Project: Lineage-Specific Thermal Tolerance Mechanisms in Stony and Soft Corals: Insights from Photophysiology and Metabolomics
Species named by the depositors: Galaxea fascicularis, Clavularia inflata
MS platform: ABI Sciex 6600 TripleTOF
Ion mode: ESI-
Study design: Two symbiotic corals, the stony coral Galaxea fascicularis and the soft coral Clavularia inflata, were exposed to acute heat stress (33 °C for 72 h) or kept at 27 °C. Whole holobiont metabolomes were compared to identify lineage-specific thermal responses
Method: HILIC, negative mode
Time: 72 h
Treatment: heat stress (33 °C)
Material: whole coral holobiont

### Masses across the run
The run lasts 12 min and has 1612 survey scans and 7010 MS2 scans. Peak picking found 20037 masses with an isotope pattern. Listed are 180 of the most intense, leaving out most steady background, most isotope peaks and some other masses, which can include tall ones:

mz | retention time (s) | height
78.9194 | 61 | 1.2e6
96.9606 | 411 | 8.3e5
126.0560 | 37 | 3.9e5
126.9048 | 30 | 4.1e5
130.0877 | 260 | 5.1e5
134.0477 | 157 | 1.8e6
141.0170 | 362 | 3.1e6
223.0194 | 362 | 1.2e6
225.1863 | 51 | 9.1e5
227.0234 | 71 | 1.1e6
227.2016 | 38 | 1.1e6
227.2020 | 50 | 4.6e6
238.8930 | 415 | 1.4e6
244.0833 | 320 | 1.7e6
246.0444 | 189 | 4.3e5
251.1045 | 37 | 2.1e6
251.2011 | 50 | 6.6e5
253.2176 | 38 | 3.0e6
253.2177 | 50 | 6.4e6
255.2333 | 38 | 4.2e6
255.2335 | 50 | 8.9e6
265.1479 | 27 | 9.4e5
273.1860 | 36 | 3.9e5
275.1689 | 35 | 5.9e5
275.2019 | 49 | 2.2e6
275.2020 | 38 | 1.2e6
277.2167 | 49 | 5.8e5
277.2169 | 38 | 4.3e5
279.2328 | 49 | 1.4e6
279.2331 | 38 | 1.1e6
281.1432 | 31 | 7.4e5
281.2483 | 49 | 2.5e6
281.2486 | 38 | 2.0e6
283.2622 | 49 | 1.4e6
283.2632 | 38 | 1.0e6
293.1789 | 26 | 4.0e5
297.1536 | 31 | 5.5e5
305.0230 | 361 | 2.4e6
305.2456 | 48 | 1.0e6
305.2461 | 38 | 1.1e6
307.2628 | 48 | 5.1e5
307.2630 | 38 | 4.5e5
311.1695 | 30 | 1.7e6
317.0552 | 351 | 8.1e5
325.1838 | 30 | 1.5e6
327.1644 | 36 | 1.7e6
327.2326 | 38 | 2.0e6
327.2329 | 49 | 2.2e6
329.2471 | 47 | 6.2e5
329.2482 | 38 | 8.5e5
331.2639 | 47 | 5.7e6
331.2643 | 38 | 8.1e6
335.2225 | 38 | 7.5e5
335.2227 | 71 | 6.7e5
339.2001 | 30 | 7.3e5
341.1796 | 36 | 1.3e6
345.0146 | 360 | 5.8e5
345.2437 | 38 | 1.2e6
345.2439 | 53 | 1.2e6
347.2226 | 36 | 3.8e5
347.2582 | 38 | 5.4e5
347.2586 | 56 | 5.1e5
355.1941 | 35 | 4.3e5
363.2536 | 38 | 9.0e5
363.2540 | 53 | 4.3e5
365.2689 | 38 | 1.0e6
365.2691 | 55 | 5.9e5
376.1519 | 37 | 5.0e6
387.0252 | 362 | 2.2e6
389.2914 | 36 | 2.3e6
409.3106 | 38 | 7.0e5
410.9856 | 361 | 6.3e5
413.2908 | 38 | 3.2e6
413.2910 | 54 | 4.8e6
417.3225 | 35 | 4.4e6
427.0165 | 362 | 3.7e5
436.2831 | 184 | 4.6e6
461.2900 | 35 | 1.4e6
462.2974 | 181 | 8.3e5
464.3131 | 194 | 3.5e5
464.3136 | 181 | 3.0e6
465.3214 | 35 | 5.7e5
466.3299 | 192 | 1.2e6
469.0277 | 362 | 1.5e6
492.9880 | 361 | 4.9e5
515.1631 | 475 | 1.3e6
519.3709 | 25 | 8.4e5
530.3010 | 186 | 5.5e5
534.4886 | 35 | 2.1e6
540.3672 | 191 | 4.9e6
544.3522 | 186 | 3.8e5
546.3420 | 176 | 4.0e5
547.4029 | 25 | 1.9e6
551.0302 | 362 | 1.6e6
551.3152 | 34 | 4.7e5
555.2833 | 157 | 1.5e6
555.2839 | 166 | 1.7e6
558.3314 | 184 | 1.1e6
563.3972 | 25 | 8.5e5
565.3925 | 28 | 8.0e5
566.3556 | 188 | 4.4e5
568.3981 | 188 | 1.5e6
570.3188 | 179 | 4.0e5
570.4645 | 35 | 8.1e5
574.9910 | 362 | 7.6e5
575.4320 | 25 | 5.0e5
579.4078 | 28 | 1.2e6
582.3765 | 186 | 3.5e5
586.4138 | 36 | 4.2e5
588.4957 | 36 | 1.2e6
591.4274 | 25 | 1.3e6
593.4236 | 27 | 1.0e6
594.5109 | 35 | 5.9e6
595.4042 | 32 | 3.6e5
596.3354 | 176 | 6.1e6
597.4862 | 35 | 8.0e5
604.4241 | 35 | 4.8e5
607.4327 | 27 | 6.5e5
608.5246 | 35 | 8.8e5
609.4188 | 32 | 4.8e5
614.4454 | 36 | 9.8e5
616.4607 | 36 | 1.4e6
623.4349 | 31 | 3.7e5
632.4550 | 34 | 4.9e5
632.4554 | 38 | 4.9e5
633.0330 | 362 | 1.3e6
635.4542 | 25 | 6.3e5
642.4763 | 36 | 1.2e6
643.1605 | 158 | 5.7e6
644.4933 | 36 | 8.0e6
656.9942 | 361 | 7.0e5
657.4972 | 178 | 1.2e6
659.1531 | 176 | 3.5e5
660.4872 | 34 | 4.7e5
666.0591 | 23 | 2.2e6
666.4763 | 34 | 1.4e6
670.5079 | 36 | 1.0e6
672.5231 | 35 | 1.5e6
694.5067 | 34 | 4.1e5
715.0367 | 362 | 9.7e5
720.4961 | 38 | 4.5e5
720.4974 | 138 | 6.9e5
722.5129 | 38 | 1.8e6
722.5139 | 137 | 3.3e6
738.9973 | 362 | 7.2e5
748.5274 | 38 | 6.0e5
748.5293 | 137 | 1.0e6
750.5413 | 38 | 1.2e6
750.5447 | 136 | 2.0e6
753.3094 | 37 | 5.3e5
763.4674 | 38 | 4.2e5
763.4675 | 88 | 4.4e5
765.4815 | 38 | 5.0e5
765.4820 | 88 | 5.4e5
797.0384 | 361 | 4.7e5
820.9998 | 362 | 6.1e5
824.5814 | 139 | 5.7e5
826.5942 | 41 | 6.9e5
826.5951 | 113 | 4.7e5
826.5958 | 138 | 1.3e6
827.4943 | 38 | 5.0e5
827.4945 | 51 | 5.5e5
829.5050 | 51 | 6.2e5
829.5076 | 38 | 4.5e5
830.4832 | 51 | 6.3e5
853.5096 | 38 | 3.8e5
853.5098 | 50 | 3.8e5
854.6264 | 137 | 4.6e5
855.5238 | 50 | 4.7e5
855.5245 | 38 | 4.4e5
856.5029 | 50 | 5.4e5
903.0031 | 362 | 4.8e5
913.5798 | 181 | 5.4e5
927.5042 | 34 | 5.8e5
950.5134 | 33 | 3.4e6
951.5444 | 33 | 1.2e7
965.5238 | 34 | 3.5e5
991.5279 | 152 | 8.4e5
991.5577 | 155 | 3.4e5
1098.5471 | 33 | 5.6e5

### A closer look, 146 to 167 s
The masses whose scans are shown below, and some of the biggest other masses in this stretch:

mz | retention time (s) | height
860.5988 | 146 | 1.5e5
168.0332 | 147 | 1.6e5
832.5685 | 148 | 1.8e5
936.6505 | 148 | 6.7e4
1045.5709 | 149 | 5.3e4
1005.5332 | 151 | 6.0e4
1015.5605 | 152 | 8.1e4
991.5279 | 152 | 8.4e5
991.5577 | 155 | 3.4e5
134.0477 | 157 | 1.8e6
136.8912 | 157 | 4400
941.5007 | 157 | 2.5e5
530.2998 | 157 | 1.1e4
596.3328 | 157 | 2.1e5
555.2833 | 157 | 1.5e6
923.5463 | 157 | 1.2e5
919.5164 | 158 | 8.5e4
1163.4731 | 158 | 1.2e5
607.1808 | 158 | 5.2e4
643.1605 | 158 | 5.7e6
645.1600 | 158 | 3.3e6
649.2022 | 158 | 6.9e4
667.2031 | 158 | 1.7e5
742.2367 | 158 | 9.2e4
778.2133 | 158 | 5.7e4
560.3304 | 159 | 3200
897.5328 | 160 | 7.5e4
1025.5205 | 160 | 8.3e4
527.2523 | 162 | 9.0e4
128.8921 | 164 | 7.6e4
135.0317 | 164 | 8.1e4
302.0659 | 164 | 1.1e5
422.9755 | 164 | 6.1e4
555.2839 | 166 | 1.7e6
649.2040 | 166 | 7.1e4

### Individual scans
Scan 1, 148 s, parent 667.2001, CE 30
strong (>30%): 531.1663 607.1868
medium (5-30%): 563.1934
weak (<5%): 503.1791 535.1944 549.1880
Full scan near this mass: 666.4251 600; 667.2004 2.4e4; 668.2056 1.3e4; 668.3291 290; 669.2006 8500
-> Ion formula probably C34H35O14-.
Peaks: 563.1934: C31H31O10- (loss of C3H4O4); 531.1663: C30H27O9- (loss of C4H8O5)
Possible structures for C34H36O14 [M-H]- (probability): COC(=O)c1c(O)c2c(c(-c3c4c(c(O)c5c(OC)cc(OC)cc35)COC(C)C4O)c1C=C(OC)C(=O)O)C(OC(C)=O)C(C)OC2, p=0.13; Dongtinganthracene A, COC(=O)c1c(O)c2c(c(-c3c4c(c(O)c5c(OC)cc(OC)cc35)COC(C)C4OC(C)=O)c1C=C(OC)C(=O)O)C(O)C(C)OC2, p=0.04; none of these, p=0.83

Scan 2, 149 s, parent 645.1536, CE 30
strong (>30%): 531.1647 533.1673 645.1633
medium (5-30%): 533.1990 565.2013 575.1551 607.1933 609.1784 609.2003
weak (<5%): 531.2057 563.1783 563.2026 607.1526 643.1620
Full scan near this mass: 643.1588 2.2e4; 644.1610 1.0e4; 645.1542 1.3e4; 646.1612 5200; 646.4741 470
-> Neutral losses: HCl to 609.1784, SO3 to 565.2013. Formula: undetermined. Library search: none.

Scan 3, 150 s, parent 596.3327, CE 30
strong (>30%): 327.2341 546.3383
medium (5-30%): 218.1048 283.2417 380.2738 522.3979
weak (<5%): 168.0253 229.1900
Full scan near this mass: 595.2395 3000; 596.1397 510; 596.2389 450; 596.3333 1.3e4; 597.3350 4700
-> Ion formula probably C32H51ClNO7-.

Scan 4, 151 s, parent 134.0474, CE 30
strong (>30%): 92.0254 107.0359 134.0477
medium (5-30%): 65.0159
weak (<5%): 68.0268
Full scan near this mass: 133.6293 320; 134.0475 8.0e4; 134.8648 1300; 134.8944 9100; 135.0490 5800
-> Putatively Adenine (C5H5N5, [M-H]-): Nc1ncnc2nc[nH]c12.
Peaks: 134.0477: C5H4N5- (precursor); 107.0359: C4H3N4- (loss of HCN); 92.0254: C4H2N3- (loss of CH2N2)

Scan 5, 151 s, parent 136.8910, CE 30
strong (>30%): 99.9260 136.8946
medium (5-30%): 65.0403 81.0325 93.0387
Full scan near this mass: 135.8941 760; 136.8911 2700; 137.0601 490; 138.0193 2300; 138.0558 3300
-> Reads as inorganic or metal-containing ion. A better scan would help confirm this.

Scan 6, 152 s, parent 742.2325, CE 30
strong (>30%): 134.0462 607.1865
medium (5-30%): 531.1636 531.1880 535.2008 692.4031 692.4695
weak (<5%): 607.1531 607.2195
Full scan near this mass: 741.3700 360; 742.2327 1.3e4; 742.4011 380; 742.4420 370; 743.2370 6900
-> Tentative formulas, best first: C36H40NO16-, score 0.28. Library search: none.

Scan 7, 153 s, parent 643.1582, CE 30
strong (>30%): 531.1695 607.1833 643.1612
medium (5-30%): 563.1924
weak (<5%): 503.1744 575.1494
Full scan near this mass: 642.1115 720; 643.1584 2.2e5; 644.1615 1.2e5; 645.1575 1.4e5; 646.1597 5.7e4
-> Comes out with scan 1, and together they fit one molecule, C32H32O12, as [M+CH3COO]- there and [M+Cl]- here. Going by this scan only: Neutral losses: HCl to 607.1833, HPO3 to 563.1924. Formula: undetermined. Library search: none.

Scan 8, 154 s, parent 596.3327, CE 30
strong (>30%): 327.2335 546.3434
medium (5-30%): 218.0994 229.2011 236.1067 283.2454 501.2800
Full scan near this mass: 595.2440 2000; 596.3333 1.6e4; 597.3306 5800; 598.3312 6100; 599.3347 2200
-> Tentatively LDGCC 22:6, CCC=CCC=CCC=CCC=CCC=CCC=CCCC(=O)OCC(O)COC(OCC[N+](C)(C)C)C(=O)[O-] or a related isomer (C32H51NO7, [M+Cl]-).
Peaks: 546.3434: C31H48NO7- (loss of CH3Cl); 501.2800: C30H42ClO4-; 327.2335: C22H31O2-

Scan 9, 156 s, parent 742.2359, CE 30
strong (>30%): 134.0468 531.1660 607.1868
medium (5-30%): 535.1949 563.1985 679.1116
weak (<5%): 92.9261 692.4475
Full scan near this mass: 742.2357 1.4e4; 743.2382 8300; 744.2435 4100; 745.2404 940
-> Tentative formulas, best first: C36H40NO16-, score 0.24. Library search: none.

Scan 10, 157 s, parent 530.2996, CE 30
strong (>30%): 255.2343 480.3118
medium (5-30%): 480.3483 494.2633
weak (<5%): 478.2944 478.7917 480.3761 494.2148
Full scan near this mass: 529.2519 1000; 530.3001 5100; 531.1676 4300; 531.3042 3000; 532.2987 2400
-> Formula: undetermined. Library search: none.

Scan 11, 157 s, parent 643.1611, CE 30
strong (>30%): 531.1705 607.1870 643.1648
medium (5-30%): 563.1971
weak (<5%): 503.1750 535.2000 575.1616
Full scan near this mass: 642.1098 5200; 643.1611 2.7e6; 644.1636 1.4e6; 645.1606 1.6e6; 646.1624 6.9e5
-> Comes out with scan 1, and the two masses fit one molecule, C32H32O12, as [M+CH3COO]- there and [M+Cl]- here. Going by this scan only: Neutral losses: HCl to 607.1870, HPO3 to 563.1971. Formula: undetermined. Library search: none.

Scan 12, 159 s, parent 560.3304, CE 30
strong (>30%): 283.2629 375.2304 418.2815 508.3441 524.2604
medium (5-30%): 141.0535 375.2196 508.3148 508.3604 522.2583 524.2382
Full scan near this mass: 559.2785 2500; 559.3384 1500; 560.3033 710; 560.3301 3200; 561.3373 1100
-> Ion formula probably C26H54ClNO7P-. What was isolated is the M+2 isotope of that ion.

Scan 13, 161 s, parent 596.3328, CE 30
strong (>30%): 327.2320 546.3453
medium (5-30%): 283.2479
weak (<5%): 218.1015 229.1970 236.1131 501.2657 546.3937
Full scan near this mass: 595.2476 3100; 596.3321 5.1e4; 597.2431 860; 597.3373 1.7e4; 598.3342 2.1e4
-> Tentatively LDGCC 22:6, CCC=CCC=CCC=CCC=CCC=CCC=CCCC(=O)OCC(O)COC(OCC[N+](C)(C)C)C(=O)[O-] or a related isomer (C32H51NO7, [M+Cl]-).
Peaks: 546.3453: C31H48NO7- (loss of CH3Cl); 327.2320: C22H31O2-

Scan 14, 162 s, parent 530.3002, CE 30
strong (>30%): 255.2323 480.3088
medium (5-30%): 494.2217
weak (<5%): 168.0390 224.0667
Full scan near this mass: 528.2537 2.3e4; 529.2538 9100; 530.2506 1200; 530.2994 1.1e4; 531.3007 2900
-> Likely the lipid LPC 16:0 (C24H50NO7P, [M+Cl]-).
Peaks: 255.2323: C16H31O2-

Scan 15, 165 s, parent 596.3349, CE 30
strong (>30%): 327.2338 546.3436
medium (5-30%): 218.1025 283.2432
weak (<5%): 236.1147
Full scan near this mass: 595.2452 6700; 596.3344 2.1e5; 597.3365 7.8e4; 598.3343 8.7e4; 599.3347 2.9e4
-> Tentatively LDGCC 22:6, CCC=CCC=CCC=CCC=CCC=CCC=CCCC(=O)OCC(O)COC(OCC[N+](C)(C)C)C(=O)[O-] or a related isomer (C32H51NO7, [M+Cl]-).
Peaks: 546.3436: C31H48NO7- (loss of CH3Cl); 327.2338: C22H31O2-; 283.2432: C21H31-; 218.1025: C9H16NO5-

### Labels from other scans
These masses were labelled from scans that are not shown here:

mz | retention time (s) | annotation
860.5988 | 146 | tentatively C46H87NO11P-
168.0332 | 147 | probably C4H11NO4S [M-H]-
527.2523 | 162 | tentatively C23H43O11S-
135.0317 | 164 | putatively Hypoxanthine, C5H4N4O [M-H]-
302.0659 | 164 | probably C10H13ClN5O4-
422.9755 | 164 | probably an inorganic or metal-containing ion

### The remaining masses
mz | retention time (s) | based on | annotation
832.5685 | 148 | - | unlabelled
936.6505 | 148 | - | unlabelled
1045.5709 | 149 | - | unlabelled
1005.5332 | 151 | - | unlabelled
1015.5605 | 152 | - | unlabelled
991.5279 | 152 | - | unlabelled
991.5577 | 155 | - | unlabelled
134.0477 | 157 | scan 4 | putatively Adenine, C5H5N5 [M-H]-
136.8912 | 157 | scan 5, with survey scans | probably an isotope peak of 134.8916
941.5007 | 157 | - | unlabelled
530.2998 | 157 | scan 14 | likely LPC 16:0, C24H50NO7P [M+Cl]-
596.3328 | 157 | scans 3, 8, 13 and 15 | tentatively LDGCC 22:6 or an isomer, C32H51NO7 [M+Cl]-
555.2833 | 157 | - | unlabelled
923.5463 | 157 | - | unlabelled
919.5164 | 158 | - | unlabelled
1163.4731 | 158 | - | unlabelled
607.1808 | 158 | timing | probably [M-H]- of the molecule that gives 667.2031 (tentatively C32H32O12)
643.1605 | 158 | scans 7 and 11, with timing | probably [M+Cl]- of the molecule that gives 667.2031 (tentatively C32H32O12)
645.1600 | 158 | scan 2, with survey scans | probably an isotope peak of 643.1605
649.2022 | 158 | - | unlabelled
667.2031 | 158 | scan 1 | tentatively C34H35O14-, which with 607.1808 and 643.1605 fits [M+CH3COO]- of C32H32O12
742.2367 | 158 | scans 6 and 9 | unlabelled
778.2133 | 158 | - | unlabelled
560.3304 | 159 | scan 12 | perhaps an isotope peak of C26H54ClNO7P-
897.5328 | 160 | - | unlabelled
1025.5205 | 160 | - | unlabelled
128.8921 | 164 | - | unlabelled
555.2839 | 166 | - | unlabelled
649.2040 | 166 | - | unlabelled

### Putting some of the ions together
- At 158 s, 3 masses probably come from one molecule, C32H32O12: 667.2031 [M+CH3COO]-, 607.1808 [M-H]- and 643.1605 [M+Cl]-.